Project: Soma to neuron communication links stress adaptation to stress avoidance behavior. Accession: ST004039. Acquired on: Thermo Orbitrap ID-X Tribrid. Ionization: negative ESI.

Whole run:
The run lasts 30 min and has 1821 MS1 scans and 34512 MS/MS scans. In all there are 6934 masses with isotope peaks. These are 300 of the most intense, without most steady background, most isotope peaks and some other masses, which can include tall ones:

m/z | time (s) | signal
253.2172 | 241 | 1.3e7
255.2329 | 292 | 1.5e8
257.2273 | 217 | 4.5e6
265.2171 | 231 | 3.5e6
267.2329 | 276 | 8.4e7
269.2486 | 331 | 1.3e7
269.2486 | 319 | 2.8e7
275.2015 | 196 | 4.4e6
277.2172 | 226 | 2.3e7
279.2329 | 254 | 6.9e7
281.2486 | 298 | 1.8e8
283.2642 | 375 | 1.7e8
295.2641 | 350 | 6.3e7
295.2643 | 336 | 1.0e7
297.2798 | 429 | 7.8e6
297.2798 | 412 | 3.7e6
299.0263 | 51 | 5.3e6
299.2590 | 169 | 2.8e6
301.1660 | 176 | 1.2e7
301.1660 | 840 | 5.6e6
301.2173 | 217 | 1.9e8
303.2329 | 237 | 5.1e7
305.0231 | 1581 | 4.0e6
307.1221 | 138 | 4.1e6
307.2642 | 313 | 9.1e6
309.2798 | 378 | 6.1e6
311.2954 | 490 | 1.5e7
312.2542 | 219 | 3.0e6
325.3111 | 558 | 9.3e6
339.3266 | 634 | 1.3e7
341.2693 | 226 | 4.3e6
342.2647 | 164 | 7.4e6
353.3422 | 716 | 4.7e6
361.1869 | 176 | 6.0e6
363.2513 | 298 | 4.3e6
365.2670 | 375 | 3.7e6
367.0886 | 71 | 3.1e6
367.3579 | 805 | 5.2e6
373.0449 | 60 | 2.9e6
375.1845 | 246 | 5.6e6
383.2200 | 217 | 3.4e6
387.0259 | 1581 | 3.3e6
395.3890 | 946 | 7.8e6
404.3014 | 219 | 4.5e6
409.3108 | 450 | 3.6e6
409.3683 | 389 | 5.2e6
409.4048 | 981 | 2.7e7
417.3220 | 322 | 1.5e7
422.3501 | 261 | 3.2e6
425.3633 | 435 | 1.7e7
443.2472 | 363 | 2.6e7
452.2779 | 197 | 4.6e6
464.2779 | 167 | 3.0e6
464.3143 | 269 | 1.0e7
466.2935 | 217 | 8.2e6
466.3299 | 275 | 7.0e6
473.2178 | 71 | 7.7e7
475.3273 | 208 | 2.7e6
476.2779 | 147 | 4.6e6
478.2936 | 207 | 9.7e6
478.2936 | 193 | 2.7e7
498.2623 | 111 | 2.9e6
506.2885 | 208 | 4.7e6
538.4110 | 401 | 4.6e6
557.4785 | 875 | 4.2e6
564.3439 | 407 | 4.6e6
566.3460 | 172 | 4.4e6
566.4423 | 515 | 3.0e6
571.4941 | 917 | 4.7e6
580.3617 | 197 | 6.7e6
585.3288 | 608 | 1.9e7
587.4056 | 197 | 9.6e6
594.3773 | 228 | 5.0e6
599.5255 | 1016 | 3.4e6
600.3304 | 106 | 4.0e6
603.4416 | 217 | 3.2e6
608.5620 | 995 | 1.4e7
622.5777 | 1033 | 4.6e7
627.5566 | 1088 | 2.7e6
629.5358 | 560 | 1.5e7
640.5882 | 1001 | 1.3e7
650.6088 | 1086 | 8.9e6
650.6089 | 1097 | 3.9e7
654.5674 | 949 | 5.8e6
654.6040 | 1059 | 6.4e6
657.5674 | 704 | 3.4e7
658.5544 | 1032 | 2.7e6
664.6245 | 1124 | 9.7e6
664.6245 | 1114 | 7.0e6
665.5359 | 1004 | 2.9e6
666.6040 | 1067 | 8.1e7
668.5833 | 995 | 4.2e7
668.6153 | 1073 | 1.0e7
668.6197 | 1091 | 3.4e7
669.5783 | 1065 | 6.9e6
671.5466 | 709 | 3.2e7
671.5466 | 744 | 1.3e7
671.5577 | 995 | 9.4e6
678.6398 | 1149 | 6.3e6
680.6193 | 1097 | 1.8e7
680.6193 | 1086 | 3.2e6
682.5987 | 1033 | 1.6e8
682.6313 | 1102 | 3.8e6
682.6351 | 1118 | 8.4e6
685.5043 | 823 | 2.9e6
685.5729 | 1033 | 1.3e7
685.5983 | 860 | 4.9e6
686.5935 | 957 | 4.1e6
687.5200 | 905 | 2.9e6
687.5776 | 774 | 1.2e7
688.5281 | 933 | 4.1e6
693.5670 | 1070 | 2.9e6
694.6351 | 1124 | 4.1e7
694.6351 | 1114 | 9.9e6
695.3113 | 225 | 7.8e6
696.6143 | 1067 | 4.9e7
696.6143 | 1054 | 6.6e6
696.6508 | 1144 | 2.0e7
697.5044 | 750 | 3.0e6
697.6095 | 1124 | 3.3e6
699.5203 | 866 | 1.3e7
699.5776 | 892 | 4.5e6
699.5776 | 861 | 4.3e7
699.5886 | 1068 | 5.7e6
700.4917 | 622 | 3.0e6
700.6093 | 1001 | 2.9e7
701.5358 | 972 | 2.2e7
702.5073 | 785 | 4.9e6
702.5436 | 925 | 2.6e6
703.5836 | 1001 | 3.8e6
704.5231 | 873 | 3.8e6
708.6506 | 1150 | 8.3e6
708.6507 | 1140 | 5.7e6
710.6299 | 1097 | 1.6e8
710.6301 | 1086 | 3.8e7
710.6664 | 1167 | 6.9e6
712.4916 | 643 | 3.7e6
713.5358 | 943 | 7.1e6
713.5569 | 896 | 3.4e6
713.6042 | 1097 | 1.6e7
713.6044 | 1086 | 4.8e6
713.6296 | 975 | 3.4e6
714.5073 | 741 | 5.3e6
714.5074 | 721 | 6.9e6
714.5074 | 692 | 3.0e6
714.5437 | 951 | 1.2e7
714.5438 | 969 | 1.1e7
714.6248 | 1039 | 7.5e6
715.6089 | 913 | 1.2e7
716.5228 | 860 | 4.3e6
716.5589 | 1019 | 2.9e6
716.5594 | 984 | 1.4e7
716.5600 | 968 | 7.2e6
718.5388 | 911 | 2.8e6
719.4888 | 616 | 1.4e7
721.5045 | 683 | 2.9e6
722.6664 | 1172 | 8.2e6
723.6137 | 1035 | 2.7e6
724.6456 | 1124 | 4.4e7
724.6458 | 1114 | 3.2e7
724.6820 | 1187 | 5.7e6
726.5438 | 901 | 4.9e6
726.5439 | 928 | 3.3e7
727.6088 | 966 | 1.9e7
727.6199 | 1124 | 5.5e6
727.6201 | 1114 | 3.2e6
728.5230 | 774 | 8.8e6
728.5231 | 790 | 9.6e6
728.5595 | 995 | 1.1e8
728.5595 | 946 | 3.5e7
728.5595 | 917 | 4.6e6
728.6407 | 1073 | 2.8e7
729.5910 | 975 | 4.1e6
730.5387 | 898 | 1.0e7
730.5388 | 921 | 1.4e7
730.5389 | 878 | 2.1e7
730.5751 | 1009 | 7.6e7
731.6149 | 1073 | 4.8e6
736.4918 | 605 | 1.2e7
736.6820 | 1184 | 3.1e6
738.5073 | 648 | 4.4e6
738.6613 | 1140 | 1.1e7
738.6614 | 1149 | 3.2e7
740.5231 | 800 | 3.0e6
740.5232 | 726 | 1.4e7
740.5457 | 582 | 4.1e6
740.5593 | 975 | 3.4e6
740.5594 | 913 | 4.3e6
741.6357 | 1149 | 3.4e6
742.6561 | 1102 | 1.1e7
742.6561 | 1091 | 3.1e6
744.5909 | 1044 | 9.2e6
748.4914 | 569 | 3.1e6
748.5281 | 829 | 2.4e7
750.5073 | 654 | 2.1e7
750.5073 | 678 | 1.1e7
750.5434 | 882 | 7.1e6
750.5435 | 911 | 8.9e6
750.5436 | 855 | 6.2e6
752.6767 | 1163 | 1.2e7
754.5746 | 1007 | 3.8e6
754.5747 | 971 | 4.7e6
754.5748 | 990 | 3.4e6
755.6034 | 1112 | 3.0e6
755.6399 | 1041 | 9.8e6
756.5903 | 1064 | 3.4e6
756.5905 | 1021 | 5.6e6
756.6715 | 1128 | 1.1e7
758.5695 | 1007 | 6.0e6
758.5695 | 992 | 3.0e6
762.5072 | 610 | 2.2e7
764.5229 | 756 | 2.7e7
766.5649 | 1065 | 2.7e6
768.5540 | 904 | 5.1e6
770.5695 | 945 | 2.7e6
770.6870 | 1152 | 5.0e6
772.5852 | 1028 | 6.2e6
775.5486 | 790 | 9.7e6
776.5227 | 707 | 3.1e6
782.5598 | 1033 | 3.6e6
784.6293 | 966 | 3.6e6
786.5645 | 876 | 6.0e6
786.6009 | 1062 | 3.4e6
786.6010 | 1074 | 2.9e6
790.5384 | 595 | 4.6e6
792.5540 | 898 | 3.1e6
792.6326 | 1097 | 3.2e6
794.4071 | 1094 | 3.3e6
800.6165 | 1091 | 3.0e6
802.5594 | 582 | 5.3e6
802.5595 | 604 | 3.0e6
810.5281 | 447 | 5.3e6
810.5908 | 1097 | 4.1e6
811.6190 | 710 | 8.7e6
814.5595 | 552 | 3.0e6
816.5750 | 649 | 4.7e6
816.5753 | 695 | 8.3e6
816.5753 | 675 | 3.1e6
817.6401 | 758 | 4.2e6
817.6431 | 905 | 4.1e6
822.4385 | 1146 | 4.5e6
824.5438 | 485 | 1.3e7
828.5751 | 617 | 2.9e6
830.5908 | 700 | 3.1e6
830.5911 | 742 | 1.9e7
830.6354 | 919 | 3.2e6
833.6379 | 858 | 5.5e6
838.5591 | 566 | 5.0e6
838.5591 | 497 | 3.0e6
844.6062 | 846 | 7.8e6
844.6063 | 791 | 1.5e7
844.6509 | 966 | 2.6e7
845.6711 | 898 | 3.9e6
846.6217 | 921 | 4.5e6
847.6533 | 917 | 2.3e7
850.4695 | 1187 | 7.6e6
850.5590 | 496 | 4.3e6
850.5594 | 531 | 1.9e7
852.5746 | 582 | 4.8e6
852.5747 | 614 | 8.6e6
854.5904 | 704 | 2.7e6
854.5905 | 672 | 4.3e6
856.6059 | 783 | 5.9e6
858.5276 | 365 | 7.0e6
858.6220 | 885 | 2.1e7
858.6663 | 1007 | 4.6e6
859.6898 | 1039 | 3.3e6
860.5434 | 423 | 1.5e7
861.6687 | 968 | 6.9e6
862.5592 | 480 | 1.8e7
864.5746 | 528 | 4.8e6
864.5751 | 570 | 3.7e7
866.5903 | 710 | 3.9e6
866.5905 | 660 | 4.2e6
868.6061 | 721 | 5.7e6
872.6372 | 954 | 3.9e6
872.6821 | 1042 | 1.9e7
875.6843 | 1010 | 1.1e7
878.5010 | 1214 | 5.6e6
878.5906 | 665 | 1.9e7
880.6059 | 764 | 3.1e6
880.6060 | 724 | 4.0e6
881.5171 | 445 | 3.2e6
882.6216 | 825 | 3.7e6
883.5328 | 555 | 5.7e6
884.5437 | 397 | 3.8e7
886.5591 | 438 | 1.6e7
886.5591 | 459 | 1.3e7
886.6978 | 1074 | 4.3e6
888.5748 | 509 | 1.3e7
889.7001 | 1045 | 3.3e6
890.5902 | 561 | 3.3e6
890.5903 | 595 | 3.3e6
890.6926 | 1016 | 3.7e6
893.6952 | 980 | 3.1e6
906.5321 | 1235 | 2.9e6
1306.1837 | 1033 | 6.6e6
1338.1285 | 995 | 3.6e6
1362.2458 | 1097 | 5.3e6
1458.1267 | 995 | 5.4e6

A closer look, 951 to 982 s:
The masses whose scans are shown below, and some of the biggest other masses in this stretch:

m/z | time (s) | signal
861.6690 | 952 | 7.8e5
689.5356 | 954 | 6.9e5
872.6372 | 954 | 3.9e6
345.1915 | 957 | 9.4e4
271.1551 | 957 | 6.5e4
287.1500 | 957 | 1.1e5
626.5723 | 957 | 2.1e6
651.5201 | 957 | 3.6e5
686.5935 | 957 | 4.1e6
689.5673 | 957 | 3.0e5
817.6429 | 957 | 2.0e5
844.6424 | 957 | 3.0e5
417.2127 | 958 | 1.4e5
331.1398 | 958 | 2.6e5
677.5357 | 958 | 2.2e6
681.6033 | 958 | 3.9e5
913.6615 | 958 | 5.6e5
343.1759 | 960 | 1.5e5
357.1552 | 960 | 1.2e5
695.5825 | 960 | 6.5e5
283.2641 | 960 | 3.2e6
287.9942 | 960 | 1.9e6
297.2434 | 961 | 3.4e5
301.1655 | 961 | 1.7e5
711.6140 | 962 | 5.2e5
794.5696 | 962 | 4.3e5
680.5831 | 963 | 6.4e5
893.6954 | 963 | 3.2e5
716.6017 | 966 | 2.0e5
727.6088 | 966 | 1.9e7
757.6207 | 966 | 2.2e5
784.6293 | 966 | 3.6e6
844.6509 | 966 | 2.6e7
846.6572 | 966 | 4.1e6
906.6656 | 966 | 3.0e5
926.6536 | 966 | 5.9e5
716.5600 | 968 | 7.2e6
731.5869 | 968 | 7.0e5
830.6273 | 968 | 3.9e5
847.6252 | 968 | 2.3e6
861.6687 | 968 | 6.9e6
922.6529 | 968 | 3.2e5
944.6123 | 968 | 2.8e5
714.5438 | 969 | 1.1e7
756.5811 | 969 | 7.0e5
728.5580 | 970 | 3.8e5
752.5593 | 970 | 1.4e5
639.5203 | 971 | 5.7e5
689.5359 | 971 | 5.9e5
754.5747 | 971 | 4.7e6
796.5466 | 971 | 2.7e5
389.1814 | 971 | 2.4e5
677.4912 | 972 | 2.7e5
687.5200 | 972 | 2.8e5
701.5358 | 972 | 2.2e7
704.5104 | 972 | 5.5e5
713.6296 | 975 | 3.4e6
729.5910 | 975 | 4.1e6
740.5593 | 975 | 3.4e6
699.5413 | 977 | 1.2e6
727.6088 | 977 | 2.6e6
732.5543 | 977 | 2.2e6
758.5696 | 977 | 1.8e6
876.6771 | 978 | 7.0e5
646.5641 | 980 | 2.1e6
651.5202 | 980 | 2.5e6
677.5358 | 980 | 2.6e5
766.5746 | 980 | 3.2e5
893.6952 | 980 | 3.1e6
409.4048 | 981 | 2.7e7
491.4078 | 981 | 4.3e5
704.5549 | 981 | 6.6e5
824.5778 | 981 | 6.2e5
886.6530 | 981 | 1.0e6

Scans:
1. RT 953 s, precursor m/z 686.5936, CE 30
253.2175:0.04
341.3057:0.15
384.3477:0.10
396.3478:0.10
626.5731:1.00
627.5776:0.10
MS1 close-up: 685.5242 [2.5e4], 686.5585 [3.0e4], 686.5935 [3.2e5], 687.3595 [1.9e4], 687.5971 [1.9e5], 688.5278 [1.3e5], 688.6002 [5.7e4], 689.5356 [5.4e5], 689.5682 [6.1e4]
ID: The ion is C40H80NO7-. Class: Sphingolipids.
Annotated peaks:
  m/z 253.2175 C16H29O2-
  m/z 341.3057 C21H41O3-
  m/z 384.3477 C23H46NO3-
  m/z 396.3478 C24H46NO3-
  m/z 626.5731 C38H76NO5- loss of C2H4O2

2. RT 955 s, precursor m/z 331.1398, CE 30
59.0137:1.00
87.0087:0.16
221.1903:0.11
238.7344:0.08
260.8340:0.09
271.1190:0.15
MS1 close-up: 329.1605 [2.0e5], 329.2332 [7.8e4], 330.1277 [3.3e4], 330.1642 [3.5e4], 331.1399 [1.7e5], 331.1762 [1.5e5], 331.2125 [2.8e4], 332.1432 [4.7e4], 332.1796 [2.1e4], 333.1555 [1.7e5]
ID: The ion is C15H23O8-.
Annotated peaks:
  m/z 59.0137 C2H3O2-
  m/z 87.0087 C3H3O3-
  m/z 271.1190 C13H19O6- loss of C2H4O2

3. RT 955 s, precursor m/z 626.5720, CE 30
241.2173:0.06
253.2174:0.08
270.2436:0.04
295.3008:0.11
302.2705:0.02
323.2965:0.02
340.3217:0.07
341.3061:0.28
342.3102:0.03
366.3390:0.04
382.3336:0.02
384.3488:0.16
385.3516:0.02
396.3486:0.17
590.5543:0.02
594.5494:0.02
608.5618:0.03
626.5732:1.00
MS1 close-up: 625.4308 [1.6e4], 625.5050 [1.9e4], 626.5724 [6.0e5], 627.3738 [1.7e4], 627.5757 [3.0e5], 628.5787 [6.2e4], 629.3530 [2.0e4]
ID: Elutes with scan 1, and together they fit one molecule, C38H77NO5, as [M+CH3COO]- there and [M-H]- here. That would make the ion C38H76NO5-.
Annotated peaks:
  m/z 241.2173 C15H29O2-
  m/z 253.2174 C16H29O2-
  m/z 270.2436 C16H32NO2-
  m/z 295.3008 C20H39O-
  m/z 302.2705 C17H36NO3-
  m/z 323.2965 C21H39O2-
  m/z 340.3217 C21H42NO2-
  m/z 341.3061 C21H41O3-
  m/z 382.3336 C23H44NO3-
  m/z 384.3488 C23H46NO3-
  m/z 396.3486 C24H46NO3-
  m/z 608.5618 C38H74NO4- loss of H2O
  m/z 626.5732 C38H76NO5- (precursor)

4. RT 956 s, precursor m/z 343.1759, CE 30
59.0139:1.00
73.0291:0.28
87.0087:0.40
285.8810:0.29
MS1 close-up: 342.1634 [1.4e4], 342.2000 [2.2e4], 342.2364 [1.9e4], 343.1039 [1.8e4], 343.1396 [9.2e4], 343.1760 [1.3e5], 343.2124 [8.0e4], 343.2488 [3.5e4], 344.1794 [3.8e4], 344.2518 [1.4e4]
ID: The ion is C17H27O7-.
Annotated peaks:
  m/z 59.0139 C2H3O2-
  m/z 73.0291 C3H5O2-
  m/z 87.0087 C3H3O3-

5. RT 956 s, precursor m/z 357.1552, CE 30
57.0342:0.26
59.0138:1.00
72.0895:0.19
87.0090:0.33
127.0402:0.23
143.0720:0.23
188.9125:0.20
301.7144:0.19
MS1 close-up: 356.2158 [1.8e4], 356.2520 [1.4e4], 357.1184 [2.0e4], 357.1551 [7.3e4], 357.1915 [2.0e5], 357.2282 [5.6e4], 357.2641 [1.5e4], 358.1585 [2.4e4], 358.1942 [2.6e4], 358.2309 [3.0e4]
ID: The ion is C17H25O8-.
Annotated peaks:
  m/z 57.0342 C3H5O-
  m/z 59.0138 C2H3O2-
  m/z 87.0090 C3H3O3-
  m/z 127.0402 C6H7O3-
  m/z 143.0720 C7H11O3-

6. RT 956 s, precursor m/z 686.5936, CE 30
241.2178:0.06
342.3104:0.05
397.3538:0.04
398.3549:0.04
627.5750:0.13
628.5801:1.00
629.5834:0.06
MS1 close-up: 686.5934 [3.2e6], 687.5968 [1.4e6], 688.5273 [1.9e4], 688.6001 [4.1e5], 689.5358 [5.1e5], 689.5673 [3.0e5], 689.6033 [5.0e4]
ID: Best ion formula, uncertain: C40H80NO7-. Much of the strong signal is not assigned to this ion.

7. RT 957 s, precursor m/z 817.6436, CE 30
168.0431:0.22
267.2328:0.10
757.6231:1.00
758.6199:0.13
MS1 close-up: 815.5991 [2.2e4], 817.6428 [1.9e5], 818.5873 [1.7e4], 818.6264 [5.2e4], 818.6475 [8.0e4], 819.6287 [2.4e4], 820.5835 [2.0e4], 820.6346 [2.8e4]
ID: SM 39:1;O2, C44H89N2O6P, [M+HCOO]-; sphingomyelin by its class-specific fragments.
Annotated peaks:
  m/z 168.0431 C4H11NO4P-
  m/z 267.2328 C17H31O2-
  m/z 757.6231 C43H86N2O6P- loss of C2H4O2

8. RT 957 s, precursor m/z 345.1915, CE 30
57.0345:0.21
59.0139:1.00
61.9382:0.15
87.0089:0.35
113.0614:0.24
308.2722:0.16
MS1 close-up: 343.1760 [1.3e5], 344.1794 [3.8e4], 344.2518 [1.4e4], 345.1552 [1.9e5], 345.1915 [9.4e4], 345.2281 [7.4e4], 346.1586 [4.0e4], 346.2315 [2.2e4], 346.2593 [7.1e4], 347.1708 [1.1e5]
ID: The ion is C17H29O7-.
Annotated peaks:
  m/z 57.0345 C3H5O-
  m/z 59.0139 C2H3O2-
  m/z 87.0089 C3H3O3-
  m/z 113.0614 C6H9O2-

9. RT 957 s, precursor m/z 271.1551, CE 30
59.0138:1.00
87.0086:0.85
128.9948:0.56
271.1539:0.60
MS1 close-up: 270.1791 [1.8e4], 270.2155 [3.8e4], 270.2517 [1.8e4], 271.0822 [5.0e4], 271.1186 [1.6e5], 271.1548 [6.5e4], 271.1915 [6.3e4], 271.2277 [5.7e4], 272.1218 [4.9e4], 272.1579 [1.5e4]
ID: The ion is C14H23O5-. This scan alone may not settle the call. The spectrum may be mixed.
Annotated peaks:
  m/z 59.0138 C2H3O2-
  m/z 87.0086 C3H3O3-
  m/z 271.1539 C14H23O5- (precursor)

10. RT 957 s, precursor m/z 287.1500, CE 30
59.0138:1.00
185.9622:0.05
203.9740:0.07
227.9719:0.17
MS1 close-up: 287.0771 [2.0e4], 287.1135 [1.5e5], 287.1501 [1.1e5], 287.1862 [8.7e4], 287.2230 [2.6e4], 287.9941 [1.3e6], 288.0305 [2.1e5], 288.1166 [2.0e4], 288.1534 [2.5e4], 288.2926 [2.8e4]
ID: Best ion formula, uncertain: C14H23O6-. The spectrum may be mixed.
Annotated peaks:
  m/z 59.0138 C2H3O2-

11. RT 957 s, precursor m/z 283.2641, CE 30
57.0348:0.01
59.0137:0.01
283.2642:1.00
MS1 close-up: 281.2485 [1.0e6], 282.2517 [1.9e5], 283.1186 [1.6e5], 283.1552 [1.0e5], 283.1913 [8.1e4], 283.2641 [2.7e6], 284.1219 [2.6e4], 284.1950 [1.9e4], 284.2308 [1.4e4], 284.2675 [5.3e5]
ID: The ion is C18H35O2-. This scan alone may not settle the call.
Annotated peaks:
  m/z 57.0348 C3H5O-
  m/z 59.0137 C2H3O2-
  m/z 283.2642 C18H35O2- (precursor)

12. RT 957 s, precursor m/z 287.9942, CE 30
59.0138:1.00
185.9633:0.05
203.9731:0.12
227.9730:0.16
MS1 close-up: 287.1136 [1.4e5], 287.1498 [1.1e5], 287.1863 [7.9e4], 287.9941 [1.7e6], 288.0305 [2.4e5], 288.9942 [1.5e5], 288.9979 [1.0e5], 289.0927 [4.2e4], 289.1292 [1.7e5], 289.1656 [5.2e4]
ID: Losses from the precursor: C2H4O2 to 227.9730. Candidate ion formulas, none certain: C8H8N3O5P2-, score 0.59. The first would be C8H9N3O5P2 as [M-H]-. Assuming C8H8N3O5P2-: fragments: 227.9730 C6H4N3O3P2-, 203.9731 C4H4N3O3P2-, 59.0138 C2H3O2-.

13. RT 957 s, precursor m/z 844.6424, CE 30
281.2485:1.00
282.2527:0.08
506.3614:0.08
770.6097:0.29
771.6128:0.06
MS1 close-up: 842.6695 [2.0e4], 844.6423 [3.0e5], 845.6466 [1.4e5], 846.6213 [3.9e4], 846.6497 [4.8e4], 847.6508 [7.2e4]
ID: Best ion formula, uncertain: C47H91NO9P-.
Annotated peaks:
  m/z 281.2485 C18H33O2-
  m/z 506.3614 C26H53NO6P-

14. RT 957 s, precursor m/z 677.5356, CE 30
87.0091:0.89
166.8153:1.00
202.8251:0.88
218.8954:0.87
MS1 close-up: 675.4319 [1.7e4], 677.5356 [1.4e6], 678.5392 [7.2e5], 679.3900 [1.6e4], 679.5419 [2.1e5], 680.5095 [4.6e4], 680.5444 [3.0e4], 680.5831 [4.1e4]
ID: Likely inorganic or metal-containing ion.

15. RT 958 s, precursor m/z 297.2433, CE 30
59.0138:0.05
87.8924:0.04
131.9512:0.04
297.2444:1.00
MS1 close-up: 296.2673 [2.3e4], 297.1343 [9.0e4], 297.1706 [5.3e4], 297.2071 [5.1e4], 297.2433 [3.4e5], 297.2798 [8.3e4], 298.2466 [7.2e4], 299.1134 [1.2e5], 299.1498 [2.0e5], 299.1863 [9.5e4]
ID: Best ion formula, uncertain: C18H33O3-.

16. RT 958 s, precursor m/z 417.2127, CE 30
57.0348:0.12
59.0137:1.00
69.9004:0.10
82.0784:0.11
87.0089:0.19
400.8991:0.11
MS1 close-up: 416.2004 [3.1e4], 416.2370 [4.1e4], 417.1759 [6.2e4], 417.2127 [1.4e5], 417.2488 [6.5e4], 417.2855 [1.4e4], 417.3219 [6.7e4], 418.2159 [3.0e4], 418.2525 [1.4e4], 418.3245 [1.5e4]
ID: The ion is C20H33O9-.
Annotated peaks:
  m/z 57.0348 C3H5O-
  m/z 59.0137 C2H3O2-
  m/z 87.0089 C3H3O3-

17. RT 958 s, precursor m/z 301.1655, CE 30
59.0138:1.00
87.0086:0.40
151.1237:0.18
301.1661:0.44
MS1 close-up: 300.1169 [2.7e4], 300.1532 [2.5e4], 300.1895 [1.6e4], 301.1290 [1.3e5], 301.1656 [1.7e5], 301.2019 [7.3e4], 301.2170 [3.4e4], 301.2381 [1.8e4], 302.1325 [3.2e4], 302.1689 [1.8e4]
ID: The ion is C15H25O6-.
Annotated peaks:
  m/z 59.0138 C2H3O2-
  m/z 87.0086 C3H3O3-
  m/z 301.1661 C15H25O6- (precursor)

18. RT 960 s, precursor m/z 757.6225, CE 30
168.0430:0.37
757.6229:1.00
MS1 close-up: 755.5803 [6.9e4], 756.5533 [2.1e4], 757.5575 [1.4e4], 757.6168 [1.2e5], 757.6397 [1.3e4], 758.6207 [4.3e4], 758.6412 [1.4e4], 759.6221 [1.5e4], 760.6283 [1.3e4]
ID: Best ion formula, uncertain: C43H86N2O6P-. Another ion of the same compound would help confirm this.
Annotated peaks:
  m/z 168.0430 C4H11NO4P-
  m/z 757.6229 C43H86N2O6P- (precursor)

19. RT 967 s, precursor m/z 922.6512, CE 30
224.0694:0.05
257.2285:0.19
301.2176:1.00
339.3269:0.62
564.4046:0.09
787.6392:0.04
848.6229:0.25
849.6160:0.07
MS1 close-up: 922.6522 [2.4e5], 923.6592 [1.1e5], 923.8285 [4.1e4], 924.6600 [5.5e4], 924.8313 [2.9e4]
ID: The ion is C52H93NO10P-. Class: Glycerophospholipids.
Annotated peaks:
  m/z 224.0694 C7H15NO5P-
  m/z 257.2285 C19H29-
  m/z 301.2176 C20H29O2-
  m/z 339.3269 C22H43O2-
  m/z 564.4046 C29H59NO7P-
  m/z 787.6392 C49H88O5P-

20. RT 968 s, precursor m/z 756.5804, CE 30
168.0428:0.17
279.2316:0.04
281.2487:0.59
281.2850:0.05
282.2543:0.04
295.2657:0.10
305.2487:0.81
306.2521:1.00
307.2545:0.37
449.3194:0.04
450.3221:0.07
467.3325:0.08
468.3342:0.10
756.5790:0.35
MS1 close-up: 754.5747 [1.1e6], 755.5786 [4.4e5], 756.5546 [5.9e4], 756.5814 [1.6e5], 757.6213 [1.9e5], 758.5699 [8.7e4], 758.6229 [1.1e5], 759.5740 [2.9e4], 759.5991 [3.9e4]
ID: Best ion formula, uncertain: C43H81NO7P-. The selected precursor is its M+2 isotope peak.

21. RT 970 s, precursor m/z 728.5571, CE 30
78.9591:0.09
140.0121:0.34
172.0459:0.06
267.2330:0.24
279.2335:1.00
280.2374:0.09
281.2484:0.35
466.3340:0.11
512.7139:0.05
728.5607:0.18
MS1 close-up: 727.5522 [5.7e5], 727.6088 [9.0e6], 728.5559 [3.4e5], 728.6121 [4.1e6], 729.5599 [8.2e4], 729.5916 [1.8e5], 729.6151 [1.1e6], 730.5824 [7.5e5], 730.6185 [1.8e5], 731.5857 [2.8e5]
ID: Likely formula C41H80NO7P ([M-H]-, ion C41H79NO7P-). Class: Glycerophospholipids.
Annotated peaks:
  m/z 78.9591 O3P-
  m/z 140.0121 C2H7NO4P-
  m/z 267.2330 C17H31O2-
  m/z 279.2335 C18H31O2-
  m/z 281.2484 C18H33O2-
  m/z 728.5607 C41H79NO7P- (precursor)

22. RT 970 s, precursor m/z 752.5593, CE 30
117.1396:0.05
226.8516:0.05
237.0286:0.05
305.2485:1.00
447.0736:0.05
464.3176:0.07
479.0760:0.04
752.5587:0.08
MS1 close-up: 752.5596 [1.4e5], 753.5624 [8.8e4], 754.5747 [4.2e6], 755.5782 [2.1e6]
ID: Likely formula C43H80NO7P ([M-H]-, ion C43H79NO7P-). Class: Glycerophospholipids.
Annotated peaks:
  m/z 305.2485 C20H33O2-
  m/z 752.5587 C43H79NO7P- (precursor)

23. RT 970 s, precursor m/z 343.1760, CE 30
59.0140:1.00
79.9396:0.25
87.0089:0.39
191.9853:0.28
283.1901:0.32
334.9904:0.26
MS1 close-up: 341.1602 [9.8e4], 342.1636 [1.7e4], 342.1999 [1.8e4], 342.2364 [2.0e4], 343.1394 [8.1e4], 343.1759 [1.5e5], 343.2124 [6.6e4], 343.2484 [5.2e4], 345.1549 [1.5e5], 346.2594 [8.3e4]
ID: The ion is C17H27O7-.
Annotated peaks:
  m/z 59.0140 C2H3O2-
  m/z 87.0089 C3H3O3-

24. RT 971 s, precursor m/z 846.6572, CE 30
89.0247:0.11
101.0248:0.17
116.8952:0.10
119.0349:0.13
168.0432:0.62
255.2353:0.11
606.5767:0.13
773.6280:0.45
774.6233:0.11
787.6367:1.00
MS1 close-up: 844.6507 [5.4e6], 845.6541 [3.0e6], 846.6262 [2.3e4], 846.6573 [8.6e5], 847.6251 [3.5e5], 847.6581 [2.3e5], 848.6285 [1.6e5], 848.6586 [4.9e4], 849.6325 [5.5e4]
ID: Best ion formula, uncertain: C47H90NO11-. The selected precursor is its M+2 isotope peak.

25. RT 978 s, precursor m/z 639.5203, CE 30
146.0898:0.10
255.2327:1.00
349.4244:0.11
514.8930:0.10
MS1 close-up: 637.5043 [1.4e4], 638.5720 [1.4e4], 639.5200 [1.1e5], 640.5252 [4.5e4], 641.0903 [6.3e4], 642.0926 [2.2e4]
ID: Best ion formula, uncertain: C38H71O7-.
Annotated peaks:
  m/z 255.2327 C16H31O2-

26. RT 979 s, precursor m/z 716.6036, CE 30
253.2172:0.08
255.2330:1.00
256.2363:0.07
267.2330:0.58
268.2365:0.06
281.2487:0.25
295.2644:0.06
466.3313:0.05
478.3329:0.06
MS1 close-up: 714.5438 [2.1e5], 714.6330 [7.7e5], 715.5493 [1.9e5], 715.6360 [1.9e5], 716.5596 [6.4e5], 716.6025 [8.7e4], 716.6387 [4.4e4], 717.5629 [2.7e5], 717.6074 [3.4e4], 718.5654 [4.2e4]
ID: Candidate ion formulas, none certain: C41H82NO8-, score 0.90. The first would be C39H79NO6 as [M+CH3COO]-. Assuming C41H82NO8-: assigned product ions: 295.2644 C19H35O2-, 281.2487 C18H33O2-, 267.2330 C17H31O2-, 255.2330 C16H31O2-, 253.2172 C16H29O2-. The spectrum may be mixed.

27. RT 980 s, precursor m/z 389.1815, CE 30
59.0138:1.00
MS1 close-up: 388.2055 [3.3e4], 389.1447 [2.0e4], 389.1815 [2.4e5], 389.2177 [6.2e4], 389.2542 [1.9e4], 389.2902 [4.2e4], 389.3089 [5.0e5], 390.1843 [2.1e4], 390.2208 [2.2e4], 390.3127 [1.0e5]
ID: Best ion formula, uncertain: C18H29O9-. The spectrum may be mixed.
Annotated peaks:
  m/z 59.0138 C2H3O2-

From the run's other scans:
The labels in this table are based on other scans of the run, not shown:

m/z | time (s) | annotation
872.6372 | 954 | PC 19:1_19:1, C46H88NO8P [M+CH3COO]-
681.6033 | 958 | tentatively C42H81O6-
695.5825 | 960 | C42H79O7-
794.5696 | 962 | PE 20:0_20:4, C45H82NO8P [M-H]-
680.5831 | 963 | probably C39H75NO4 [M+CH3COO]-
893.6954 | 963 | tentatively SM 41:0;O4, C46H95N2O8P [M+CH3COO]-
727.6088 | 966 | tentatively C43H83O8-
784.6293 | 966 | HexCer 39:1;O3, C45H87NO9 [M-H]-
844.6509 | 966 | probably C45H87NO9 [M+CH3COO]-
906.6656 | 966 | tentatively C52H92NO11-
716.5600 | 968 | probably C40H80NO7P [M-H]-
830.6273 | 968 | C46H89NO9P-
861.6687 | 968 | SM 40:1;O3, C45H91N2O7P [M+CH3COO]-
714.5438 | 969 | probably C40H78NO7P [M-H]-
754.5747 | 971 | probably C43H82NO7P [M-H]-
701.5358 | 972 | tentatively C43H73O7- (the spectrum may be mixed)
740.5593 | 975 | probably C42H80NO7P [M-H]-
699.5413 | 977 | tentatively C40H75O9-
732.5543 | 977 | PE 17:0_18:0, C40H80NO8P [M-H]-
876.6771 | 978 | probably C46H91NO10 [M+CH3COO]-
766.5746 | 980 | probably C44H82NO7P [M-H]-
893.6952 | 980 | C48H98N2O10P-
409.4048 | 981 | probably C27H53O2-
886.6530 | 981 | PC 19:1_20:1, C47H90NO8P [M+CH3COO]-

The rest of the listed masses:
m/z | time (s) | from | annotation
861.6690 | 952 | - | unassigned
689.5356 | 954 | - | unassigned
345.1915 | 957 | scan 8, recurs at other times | C17H29O7- (perhaps background, or a peak's tail)
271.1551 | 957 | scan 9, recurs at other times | probably C14H23O5- (the spectrum may be mixed) (perhaps background, or a peak's tail)
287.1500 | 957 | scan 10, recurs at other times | tentatively C14H23O6- (the spectrum may be mixed) (perhaps background, or a peak's tail)
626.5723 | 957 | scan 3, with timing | probably [M-H]- of the molecule that gives 686.5935 (C38H77NO5)
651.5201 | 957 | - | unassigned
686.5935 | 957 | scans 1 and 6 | C40H80NO7-, which with 626.5723 and 689.5673 fits [M+CH3COO]- of C38H77NO5
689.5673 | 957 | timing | probably [M+NO3]- of the molecule that gives 686.5935 (C38H77NO5)
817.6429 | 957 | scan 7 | SM 39:1;O2, C44H89N2O6P [M+HCOO]-
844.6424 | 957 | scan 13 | tentatively C47H91NO9P-
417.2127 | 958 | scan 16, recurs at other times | C20H33O9- (perhaps background, or a peak's tail)
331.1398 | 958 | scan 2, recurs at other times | C15H23O8- (perhaps background, or a peak's tail)
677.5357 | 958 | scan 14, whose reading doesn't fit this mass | unassigned
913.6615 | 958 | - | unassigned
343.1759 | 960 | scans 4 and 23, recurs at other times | C17H27O7- (perhaps background, or a peak's tail)
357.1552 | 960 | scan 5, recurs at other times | C17H25O8- (perhaps background, or a peak's tail)
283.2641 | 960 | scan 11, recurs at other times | probably C18H35O2- (perhaps background, or a peak's tail)
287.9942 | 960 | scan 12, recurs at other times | unassigned (perhaps background, or a peak's tail)
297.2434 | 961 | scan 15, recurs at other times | tentatively C18H33O3- (perhaps background, or a peak's tail)
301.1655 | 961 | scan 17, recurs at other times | C15H25O6- (perhaps background, or a peak's tail)
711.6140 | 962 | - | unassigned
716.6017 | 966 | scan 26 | unassigned
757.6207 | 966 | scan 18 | tentatively C43H86N2O6P-
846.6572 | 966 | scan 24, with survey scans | probably an isotope peak of 844.6509
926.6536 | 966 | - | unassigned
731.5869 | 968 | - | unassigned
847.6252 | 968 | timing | probably [M+NO3]- of the molecule that gives 784.6293 (HexCer 39:1;O3)
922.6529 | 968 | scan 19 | C52H93NO10P-
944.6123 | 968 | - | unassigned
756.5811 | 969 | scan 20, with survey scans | probably an isotope peak of 754.5747
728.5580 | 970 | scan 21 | probably C41H80NO7P [M-H]-
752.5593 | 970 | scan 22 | probably C43H80NO7P [M-H]-
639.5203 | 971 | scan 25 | tentatively C38H71O7-
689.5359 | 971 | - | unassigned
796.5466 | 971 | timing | probably [M-H+CH3COONa]- of the molecule that gives 714.5438 (C40H78NO7P)
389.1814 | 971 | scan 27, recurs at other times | tentatively C18H29O9- (the spectrum may be mixed) (perhaps background, or a peak's tail)
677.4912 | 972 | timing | probably [M+Cl]- of the molecule that gives 701.5358 (tentatively C41H70O5)
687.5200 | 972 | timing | probably [M+HCOO]- of the molecule that gives 701.5358 (tentatively C41H70O5)
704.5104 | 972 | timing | probably [M+NO3]- of the molecule that gives 701.5358 (tentatively C41H70O5)
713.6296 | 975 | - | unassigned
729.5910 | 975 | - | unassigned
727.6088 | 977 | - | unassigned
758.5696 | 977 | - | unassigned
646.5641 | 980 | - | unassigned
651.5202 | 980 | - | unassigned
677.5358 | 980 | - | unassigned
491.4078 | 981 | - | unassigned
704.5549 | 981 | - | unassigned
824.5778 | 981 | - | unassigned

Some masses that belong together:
- At 957 s, 3 masses probably come from one molecule, C38H77NO5: 686.5935 [M+CH3COO]-, 626.5723 [M-H]- and 689.5673 [M+NO3]-.
- At 966 s, 2 masses probably come from one molecule, HexCer 39:1;O3 (C45H87NO9): 784.6293 [M-H]- and 847.6252 [M+NO3]-.
- At 969 s, 2 masses probably come from one molecule, C40H78NO7P: 714.5438 [M-H]- and 796.5466 [M-H+CH3COONa]-.
- At 972 s, 4 masses probably come from one molecule, C41H70O5: 701.5358 [M+CH3COO]-, 687.5200 [M+HCOO]-, 677.4912 [M+Cl]- and 704.5104 [M+NO3]-.